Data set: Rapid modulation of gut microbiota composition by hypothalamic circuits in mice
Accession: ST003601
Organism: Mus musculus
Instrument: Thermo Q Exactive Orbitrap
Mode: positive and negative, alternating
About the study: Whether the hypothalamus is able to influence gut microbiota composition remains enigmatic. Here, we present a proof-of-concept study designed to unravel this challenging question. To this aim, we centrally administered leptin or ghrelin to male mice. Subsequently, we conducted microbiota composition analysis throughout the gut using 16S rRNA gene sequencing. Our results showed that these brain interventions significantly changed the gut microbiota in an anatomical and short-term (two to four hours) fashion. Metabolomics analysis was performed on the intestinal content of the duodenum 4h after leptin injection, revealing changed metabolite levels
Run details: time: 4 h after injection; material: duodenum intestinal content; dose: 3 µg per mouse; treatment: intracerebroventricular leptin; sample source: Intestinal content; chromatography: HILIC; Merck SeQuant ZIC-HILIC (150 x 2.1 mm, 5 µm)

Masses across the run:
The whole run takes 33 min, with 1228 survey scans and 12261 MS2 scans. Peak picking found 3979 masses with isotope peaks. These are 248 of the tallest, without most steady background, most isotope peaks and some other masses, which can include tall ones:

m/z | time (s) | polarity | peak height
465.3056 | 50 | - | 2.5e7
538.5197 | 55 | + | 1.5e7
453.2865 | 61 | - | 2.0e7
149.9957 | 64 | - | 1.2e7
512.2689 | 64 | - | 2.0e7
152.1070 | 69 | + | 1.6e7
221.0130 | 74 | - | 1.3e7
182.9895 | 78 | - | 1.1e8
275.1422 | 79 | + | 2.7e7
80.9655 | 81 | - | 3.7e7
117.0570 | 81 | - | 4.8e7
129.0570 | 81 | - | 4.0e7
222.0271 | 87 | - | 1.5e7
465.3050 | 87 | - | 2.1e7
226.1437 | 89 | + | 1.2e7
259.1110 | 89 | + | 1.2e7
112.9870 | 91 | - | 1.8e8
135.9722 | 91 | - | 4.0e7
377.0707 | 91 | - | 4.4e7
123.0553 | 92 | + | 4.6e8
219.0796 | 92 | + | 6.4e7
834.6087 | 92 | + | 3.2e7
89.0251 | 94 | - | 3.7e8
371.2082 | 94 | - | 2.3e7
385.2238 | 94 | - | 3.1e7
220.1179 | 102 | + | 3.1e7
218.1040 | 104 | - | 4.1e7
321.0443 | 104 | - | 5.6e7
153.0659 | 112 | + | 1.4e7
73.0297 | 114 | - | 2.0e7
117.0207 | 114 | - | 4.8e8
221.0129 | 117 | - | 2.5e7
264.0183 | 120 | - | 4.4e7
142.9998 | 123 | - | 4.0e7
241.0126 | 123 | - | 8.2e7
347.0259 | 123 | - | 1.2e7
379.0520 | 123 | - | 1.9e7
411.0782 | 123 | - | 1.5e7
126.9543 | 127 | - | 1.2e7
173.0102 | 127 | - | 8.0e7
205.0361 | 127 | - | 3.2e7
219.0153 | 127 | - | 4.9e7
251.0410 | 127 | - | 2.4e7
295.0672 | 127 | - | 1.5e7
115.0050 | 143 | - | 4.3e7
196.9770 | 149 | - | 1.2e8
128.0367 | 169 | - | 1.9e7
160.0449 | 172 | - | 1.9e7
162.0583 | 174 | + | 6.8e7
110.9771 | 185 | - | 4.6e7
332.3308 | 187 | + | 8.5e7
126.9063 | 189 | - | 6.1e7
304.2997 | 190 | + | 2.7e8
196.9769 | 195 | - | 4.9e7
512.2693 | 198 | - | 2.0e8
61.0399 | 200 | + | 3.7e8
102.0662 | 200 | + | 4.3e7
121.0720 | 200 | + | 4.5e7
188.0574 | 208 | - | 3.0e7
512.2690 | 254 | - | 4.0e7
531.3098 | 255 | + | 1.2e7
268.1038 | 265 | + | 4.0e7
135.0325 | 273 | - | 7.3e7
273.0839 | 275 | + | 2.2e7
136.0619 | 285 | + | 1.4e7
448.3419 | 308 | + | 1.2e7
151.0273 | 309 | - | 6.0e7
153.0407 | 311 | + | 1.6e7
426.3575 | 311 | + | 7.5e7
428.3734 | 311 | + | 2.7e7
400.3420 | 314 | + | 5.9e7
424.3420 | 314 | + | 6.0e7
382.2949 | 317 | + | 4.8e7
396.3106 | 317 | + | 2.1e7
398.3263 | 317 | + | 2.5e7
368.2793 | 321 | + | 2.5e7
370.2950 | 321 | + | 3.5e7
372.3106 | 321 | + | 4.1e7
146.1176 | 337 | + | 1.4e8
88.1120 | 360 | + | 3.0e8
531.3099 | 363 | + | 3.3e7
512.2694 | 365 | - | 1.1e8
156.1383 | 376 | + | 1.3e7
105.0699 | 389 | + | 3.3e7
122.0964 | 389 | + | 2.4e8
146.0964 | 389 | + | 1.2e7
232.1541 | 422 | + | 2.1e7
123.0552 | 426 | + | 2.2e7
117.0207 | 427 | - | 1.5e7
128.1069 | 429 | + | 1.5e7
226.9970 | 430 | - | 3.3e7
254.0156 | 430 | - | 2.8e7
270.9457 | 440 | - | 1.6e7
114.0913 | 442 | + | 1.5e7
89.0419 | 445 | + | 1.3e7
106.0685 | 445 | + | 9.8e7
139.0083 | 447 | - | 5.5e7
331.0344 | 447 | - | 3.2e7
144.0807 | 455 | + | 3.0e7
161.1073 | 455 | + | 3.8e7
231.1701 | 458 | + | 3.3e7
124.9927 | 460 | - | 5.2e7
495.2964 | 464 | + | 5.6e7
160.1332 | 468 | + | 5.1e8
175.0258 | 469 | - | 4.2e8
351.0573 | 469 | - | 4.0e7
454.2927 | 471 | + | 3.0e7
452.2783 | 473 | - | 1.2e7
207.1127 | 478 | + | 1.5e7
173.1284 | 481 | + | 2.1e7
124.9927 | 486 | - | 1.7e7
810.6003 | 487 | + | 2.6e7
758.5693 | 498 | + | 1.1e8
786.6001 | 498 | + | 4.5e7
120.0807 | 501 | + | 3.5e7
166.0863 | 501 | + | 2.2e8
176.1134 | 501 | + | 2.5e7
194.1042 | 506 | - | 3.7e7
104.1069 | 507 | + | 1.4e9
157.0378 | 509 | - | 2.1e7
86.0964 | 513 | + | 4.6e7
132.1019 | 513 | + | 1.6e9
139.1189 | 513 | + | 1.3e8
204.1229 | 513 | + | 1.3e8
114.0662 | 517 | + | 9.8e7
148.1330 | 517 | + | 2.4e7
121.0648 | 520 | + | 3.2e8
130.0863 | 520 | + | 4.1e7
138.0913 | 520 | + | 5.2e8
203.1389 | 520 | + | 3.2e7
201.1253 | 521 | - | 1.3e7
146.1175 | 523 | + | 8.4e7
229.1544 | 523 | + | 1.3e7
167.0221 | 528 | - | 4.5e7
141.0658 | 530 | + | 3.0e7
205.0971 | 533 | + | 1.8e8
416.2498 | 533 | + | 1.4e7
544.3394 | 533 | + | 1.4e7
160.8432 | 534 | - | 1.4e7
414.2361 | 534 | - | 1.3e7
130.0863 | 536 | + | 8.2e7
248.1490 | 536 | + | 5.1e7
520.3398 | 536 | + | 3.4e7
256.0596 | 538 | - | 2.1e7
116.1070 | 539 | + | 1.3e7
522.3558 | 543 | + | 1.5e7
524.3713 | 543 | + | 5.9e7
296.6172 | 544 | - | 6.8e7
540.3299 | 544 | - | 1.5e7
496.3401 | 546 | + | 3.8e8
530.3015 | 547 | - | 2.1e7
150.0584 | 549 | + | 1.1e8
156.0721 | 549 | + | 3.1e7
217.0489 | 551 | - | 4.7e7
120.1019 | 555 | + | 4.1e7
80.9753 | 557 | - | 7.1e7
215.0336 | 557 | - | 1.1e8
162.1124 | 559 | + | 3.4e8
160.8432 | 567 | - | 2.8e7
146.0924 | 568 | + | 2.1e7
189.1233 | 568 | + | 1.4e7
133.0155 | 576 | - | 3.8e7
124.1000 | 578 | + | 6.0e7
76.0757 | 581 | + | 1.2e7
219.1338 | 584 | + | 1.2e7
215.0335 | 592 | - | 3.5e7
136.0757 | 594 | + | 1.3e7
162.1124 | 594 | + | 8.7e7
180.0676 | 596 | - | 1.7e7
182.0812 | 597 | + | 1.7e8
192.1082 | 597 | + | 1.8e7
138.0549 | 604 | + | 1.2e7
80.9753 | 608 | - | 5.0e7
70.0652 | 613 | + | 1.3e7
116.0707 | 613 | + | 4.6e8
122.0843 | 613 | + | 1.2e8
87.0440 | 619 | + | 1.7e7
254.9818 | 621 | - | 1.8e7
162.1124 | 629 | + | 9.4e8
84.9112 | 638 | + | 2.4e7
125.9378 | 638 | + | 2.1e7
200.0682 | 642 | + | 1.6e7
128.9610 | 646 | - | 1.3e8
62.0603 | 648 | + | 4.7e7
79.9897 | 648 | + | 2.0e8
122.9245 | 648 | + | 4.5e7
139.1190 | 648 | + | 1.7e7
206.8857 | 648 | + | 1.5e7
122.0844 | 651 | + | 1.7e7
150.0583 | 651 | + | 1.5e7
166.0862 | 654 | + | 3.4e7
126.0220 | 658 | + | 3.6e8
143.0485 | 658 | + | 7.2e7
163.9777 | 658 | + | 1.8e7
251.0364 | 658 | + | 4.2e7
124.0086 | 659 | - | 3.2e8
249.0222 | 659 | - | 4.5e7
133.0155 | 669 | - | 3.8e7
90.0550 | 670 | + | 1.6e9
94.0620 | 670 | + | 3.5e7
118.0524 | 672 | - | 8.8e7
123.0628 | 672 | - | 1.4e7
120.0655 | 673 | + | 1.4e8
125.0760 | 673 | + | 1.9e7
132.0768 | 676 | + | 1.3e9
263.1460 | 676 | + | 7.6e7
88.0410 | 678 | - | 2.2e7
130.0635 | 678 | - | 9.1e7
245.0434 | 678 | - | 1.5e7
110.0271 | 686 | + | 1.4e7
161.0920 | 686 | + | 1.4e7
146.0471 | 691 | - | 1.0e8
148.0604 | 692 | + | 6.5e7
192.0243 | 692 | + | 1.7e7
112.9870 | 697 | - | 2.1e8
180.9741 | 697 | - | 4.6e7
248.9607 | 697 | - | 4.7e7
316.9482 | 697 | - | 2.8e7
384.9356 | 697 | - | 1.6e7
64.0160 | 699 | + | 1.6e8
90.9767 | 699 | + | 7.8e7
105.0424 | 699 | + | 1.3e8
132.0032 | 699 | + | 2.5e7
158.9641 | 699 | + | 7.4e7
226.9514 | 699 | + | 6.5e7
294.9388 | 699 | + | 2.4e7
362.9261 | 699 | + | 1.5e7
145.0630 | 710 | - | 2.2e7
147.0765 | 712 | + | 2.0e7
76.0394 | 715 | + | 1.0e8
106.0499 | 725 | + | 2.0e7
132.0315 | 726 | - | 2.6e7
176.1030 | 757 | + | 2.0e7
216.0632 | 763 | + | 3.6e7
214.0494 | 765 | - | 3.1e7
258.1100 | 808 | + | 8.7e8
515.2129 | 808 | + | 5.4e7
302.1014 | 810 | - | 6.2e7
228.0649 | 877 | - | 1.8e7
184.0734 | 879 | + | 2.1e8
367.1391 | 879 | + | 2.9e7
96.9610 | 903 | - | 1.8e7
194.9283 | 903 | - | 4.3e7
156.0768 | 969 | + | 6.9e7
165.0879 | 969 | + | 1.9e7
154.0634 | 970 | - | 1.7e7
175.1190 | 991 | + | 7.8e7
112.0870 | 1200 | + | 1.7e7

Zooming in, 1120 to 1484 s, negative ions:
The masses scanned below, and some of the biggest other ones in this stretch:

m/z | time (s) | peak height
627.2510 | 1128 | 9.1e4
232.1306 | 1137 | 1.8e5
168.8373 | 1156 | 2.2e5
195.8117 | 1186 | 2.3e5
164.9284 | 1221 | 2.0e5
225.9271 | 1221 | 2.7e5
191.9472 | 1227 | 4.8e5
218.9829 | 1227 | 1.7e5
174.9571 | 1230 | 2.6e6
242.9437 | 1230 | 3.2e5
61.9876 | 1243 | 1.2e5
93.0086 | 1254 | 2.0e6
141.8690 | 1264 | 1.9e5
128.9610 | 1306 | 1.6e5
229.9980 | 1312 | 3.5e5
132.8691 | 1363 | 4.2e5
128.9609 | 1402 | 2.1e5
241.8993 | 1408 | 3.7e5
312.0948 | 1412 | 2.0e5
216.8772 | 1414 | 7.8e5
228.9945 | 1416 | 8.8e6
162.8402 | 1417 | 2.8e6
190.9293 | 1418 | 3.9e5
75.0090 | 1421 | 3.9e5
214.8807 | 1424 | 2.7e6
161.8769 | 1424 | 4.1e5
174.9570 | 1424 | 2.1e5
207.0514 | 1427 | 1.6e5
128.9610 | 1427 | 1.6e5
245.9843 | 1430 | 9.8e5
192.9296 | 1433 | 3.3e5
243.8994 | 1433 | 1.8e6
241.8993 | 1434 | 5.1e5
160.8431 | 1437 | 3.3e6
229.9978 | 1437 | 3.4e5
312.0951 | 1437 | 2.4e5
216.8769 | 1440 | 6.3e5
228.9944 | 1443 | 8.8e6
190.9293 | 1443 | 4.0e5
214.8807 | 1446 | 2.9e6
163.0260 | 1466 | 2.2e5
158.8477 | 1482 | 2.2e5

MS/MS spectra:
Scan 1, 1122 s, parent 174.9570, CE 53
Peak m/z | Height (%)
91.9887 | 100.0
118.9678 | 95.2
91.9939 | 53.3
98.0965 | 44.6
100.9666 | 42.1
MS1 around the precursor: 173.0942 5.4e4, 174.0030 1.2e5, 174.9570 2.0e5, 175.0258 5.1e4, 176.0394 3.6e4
Likely inorganic or metal-containing ion. A better scan would help confirm this. (p = 0.78)

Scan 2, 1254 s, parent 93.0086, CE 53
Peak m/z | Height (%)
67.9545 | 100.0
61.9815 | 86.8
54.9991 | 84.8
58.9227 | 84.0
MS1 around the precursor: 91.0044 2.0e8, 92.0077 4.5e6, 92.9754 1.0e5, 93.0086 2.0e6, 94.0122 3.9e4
Likely inorganic or metal-containing ion. (p = 0.65)

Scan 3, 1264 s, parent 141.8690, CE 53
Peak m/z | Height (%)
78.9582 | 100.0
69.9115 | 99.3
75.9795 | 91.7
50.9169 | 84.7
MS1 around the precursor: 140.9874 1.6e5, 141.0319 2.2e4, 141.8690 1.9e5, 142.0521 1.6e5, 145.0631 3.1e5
Likely inorganic or metal-containing ion. (p = 0.65)

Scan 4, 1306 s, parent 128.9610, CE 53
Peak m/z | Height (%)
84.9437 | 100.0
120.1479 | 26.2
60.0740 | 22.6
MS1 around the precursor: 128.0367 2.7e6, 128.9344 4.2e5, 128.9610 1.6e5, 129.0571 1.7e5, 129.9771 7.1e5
Likely inorganic or metal-containing ion. A better scan would help confirm this. (p = 0.78) The spectrum may be mixed.

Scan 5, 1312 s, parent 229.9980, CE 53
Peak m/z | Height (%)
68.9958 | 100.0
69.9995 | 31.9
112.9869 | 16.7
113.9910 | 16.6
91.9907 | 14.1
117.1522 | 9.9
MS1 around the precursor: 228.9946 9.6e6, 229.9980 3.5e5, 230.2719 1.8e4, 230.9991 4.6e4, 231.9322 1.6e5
Best ion formula, uncertain: C4H3F6O4-. What was isolated is the M+1 isotope of that ion. (p = 0.62)

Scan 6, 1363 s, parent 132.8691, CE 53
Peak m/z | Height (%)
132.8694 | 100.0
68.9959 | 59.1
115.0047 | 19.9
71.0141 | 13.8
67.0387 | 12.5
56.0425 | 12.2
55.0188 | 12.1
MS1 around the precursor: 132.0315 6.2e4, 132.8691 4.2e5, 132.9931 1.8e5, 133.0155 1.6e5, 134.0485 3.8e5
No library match. No formula scored well.

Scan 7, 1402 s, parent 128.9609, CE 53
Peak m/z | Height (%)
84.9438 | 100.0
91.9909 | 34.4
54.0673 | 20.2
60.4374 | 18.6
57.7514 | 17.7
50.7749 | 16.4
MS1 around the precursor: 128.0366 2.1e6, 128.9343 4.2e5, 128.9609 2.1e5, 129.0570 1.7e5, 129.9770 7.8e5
Likely inorganic or metal-containing ion. A better scan would help confirm this. (p = 0.78) The spectrum may be mixed.

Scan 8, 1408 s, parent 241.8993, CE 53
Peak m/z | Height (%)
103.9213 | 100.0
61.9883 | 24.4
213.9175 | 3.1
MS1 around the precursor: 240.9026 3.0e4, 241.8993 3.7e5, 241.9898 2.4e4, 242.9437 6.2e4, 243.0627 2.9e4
Likely inorganic or metal-containing ion. (p = 0.80)

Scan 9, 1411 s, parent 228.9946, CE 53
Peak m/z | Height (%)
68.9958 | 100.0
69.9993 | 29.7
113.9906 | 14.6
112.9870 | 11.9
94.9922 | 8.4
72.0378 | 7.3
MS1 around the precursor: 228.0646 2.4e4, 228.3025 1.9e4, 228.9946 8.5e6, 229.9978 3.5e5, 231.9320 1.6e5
Best ion formula, uncertain: C4H3F6O4-. A better scan would help confirm this. (p = 0.82).
Peak assignments:
  68.9958 = CF3-

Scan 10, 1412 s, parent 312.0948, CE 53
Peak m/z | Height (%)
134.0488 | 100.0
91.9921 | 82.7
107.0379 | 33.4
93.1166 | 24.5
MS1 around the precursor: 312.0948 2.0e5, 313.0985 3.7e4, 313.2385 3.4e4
[M+HCOO]- of C10H13N5O4; best candidate, uncertain: Adenosine, Nc1ncnc2c1ncn2C1OC(CO)C(O)C1O. (p = 0.68).
Chance of each structure for C10H13N5O4 [M+HCOO]-:
  Adenosine, Nc1ncnc2c1ncn2C1OC(CO)C(O)C1O: 0.68
  something else: 0.32
Peak assignments:
  134.0488 = C7H6N2O-•
  107.0379 = C6H5NO-•

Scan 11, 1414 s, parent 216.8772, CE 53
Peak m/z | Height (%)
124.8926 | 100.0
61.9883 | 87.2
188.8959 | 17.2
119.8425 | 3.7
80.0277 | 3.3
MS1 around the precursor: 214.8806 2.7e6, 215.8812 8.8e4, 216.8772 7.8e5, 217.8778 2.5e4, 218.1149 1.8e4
Likely inorganic or metal-containing ion. (p = 0.80)

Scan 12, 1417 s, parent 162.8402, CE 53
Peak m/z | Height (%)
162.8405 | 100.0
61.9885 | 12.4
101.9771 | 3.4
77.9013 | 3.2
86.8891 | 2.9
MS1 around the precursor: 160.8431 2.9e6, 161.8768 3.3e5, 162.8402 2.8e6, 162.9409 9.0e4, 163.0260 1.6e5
Likely inorganic or metal-containing ion. (p = 0.65)

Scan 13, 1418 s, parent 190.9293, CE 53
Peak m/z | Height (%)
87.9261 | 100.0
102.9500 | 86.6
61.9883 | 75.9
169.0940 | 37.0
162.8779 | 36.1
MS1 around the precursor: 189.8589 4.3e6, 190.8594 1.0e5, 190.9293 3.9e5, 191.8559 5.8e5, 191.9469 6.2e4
Likely inorganic or metal-containing ion. (p = 0.65)

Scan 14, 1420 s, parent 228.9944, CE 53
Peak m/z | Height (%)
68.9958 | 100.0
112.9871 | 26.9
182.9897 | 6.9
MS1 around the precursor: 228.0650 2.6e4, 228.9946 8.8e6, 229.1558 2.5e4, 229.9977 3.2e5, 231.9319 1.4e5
Best ion formula, uncertain: C4H3F6O4-. (p = 0.84).
Peak assignments:
  182.9897 = C3HF6O2-
  68.9958 = CF3-

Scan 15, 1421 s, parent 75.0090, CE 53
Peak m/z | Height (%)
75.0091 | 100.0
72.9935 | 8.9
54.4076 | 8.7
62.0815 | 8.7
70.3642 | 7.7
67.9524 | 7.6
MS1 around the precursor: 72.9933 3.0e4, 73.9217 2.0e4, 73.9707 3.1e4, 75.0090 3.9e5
Best ion formula, uncertain: C2H3O3-.

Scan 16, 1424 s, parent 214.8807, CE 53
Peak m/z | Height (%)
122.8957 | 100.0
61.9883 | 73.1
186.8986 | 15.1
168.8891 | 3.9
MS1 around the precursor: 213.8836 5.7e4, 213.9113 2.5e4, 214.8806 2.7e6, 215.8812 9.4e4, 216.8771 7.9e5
Likely inorganic or metal-containing ion. (p = 0.80)

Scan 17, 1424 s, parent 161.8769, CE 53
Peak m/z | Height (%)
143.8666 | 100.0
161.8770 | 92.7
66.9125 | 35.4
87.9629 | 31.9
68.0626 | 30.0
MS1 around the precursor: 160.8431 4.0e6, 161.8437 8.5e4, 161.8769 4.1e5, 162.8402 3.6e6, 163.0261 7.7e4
Likely inorganic or metal-containing ion. (p = 0.65)

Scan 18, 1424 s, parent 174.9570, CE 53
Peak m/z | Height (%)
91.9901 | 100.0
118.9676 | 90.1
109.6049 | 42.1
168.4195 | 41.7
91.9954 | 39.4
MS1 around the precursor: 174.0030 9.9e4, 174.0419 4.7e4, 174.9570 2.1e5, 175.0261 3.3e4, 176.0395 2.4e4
Likely inorganic or metal-containing ion. A better scan would help confirm this. (p = 0.78)

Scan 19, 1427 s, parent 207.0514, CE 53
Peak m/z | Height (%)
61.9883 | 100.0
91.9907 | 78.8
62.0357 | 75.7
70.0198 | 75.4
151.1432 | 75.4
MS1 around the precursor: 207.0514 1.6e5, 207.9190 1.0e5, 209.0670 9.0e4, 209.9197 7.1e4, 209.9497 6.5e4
Best ion formula, uncertain: C7H11O7-. A better scan would help confirm this. Some main peaks are unassigned, so the spectrum may be mixed.

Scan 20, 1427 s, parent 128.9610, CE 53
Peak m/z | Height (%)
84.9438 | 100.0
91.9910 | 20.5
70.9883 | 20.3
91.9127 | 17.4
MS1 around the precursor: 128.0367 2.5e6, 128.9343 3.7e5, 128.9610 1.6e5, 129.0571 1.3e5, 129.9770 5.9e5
Likely inorganic or metal-containing ion. (p = 0.65) The spectrum may be mixed.

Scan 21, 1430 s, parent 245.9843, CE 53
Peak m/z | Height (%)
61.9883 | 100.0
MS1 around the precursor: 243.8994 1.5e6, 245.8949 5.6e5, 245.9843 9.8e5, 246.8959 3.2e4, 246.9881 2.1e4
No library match. Candidate ion formulas, none certain: C4H9NO7PS- 0.65.

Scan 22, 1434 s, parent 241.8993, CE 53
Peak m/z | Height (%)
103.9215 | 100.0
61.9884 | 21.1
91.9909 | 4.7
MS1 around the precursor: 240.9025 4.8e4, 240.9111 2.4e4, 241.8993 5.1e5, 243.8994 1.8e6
Likely inorganic or metal-containing ion. (p = 0.80)

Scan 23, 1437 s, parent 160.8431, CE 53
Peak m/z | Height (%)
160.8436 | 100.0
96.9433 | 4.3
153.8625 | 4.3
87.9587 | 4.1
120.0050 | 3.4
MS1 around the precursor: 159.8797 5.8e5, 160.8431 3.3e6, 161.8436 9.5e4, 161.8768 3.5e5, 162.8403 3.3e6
Likely inorganic or metal-containing ion. (p = 0.65)

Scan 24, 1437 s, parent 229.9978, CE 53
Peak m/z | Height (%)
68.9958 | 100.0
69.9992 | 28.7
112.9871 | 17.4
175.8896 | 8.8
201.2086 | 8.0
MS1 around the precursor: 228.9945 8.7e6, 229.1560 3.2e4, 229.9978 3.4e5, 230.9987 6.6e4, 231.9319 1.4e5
Best ion formula, uncertain: C4H3F6O4-. What was isolated is the M+1 isotope of that ion. (p = 0.70)

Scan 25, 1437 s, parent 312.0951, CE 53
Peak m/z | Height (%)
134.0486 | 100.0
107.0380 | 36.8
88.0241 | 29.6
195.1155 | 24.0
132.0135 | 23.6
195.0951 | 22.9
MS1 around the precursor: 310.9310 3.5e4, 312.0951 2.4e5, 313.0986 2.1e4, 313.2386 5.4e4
Best ion formula, uncertain: C11H14N5O6-. (p = 0.66).
Peak assignments:
  134.0486 = C7H6N2O-•
  107.0380 = C6H5NO-•

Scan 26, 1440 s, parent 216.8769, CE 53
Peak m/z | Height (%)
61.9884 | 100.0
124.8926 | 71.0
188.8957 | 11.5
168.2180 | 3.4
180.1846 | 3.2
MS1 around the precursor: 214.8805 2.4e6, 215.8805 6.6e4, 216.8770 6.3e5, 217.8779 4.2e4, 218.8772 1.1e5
Likely inorganic or metal-containing ion. (p = 0.80)

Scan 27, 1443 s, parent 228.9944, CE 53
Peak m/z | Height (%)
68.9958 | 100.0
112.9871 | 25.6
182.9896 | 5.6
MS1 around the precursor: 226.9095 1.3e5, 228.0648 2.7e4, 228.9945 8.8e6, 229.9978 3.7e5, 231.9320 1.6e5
Best ion formula, uncertain: C4H3F6O4-. (p = 0.84).
Peak assignments:
  182.9896 = C3HF6O2-
  68.9958 = CF3-

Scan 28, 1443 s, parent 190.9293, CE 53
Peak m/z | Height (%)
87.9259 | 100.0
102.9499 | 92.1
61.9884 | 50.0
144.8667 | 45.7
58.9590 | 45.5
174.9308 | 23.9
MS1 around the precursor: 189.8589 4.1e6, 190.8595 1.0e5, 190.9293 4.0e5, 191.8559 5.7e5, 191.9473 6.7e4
Likely inorganic or metal-containing ion. (p = 0.80)

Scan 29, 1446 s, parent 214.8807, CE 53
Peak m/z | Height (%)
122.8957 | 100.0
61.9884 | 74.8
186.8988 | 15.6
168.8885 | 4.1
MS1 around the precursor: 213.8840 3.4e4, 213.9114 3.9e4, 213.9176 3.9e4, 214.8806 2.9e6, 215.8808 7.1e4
Likely inorganic or metal-containing ion. (p = 0.80)

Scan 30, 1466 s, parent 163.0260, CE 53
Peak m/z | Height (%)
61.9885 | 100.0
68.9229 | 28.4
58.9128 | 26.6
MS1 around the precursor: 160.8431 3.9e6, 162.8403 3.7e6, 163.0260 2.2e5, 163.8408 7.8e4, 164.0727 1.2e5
Best ion formula, uncertain: C6H3N4O2-. The spectrum may be mixed.

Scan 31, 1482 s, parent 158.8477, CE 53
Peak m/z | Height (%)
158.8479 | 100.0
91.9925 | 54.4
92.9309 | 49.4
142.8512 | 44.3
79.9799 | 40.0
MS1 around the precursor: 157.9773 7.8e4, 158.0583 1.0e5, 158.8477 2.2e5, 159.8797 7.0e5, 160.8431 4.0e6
Likely inorganic or metal-containing ion. (p = 0.65)

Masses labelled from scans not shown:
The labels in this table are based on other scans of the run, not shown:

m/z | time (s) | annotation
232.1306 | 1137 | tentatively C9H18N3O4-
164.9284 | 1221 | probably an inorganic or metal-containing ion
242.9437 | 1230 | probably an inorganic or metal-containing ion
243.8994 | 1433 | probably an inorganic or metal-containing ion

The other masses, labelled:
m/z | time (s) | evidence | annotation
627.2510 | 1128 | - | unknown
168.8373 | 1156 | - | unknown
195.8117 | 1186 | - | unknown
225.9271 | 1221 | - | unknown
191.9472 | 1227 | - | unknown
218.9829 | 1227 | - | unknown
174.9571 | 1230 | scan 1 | probably an inorganic or metal-containing ion
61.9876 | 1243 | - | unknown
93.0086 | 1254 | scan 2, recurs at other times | probably an inorganic or metal-containing ion (perhaps background, or a peak's tail)
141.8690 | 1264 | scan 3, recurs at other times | probably an inorganic or metal-containing ion (perhaps background, or a peak's tail)
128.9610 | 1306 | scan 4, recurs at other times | probably an inorganic or metal-containing ion (perhaps background, or a peak's tail)
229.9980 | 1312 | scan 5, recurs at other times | perhaps an isotope peak of C4H3F6O4- (perhaps background, or a peak's tail)
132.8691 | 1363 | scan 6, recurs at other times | unknown (perhaps background, or a peak's tail)
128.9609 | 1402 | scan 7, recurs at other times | probably an inorganic or metal-containing ion (perhaps background, or a peak's tail)
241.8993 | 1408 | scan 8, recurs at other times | probably an inorganic or metal-containing ion (perhaps background, or a peak's tail)
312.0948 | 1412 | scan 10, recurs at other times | tentatively Adenosine, C10H13N5O4 [M+HCOO]- (perhaps background, or a peak's tail)
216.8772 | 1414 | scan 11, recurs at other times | probably an inorganic or metal-containing ion (perhaps background, or a peak's tail)
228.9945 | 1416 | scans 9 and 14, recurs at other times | tentatively C4H3F6O4- (perhaps background, or a peak's tail)
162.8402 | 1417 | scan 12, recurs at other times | probably an inorganic or metal-containing ion (perhaps background, or a peak's tail)
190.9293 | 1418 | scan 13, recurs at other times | probably an inorganic or metal-containing ion (perhaps background, or a peak's tail)
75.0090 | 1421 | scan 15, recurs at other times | tentatively C2H3O3- (perhaps background, or a peak's tail)
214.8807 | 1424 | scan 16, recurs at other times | probably an inorganic or metal-containing ion (perhaps background, or a peak's tail)
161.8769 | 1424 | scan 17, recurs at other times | probably an inorganic or metal-containing ion (perhaps background, or a peak's tail)
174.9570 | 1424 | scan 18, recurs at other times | probably an inorganic or metal-containing ion (perhaps background, or a peak's tail)
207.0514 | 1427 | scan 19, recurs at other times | tentatively C7H11O7- (the spectrum may be mixed) (perhaps background, or a peak's tail)
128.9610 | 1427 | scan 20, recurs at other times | probably an inorganic or metal-containing ion (perhaps background, or a peak's tail)
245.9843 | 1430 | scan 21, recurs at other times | unknown (perhaps background, or a peak's tail)
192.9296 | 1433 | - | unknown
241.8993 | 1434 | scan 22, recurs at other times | probably an inorganic or metal-containing ion (perhaps background, or a peak's tail)
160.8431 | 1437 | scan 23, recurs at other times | probably an inorganic or metal-containing ion (perhaps background, or a peak's tail)
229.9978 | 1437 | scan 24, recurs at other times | perhaps an isotope peak of C4H3F6O4- (perhaps background, or a peak's tail)
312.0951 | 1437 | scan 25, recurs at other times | tentatively C11H14N5O6- (perhaps background, or a peak's tail)
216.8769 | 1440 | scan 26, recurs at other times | probably an inorganic or metal-containing ion (perhaps background, or a peak's tail)
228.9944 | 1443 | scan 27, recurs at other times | tentatively C4H3F6O4- (perhaps background, or a peak's tail)
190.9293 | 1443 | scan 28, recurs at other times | probably an inorganic or metal-containing ion (perhaps background, or a peak's tail)
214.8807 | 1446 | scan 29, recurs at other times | probably an inorganic or metal-containing ion (perhaps background, or a peak's tail)
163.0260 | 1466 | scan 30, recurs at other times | tentatively C6H3N4O2- (the spectrum may be mixed) (perhaps background, or a peak's tail)
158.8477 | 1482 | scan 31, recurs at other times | probably an inorganic or metal-containing ion (perhaps background, or a peak's tail)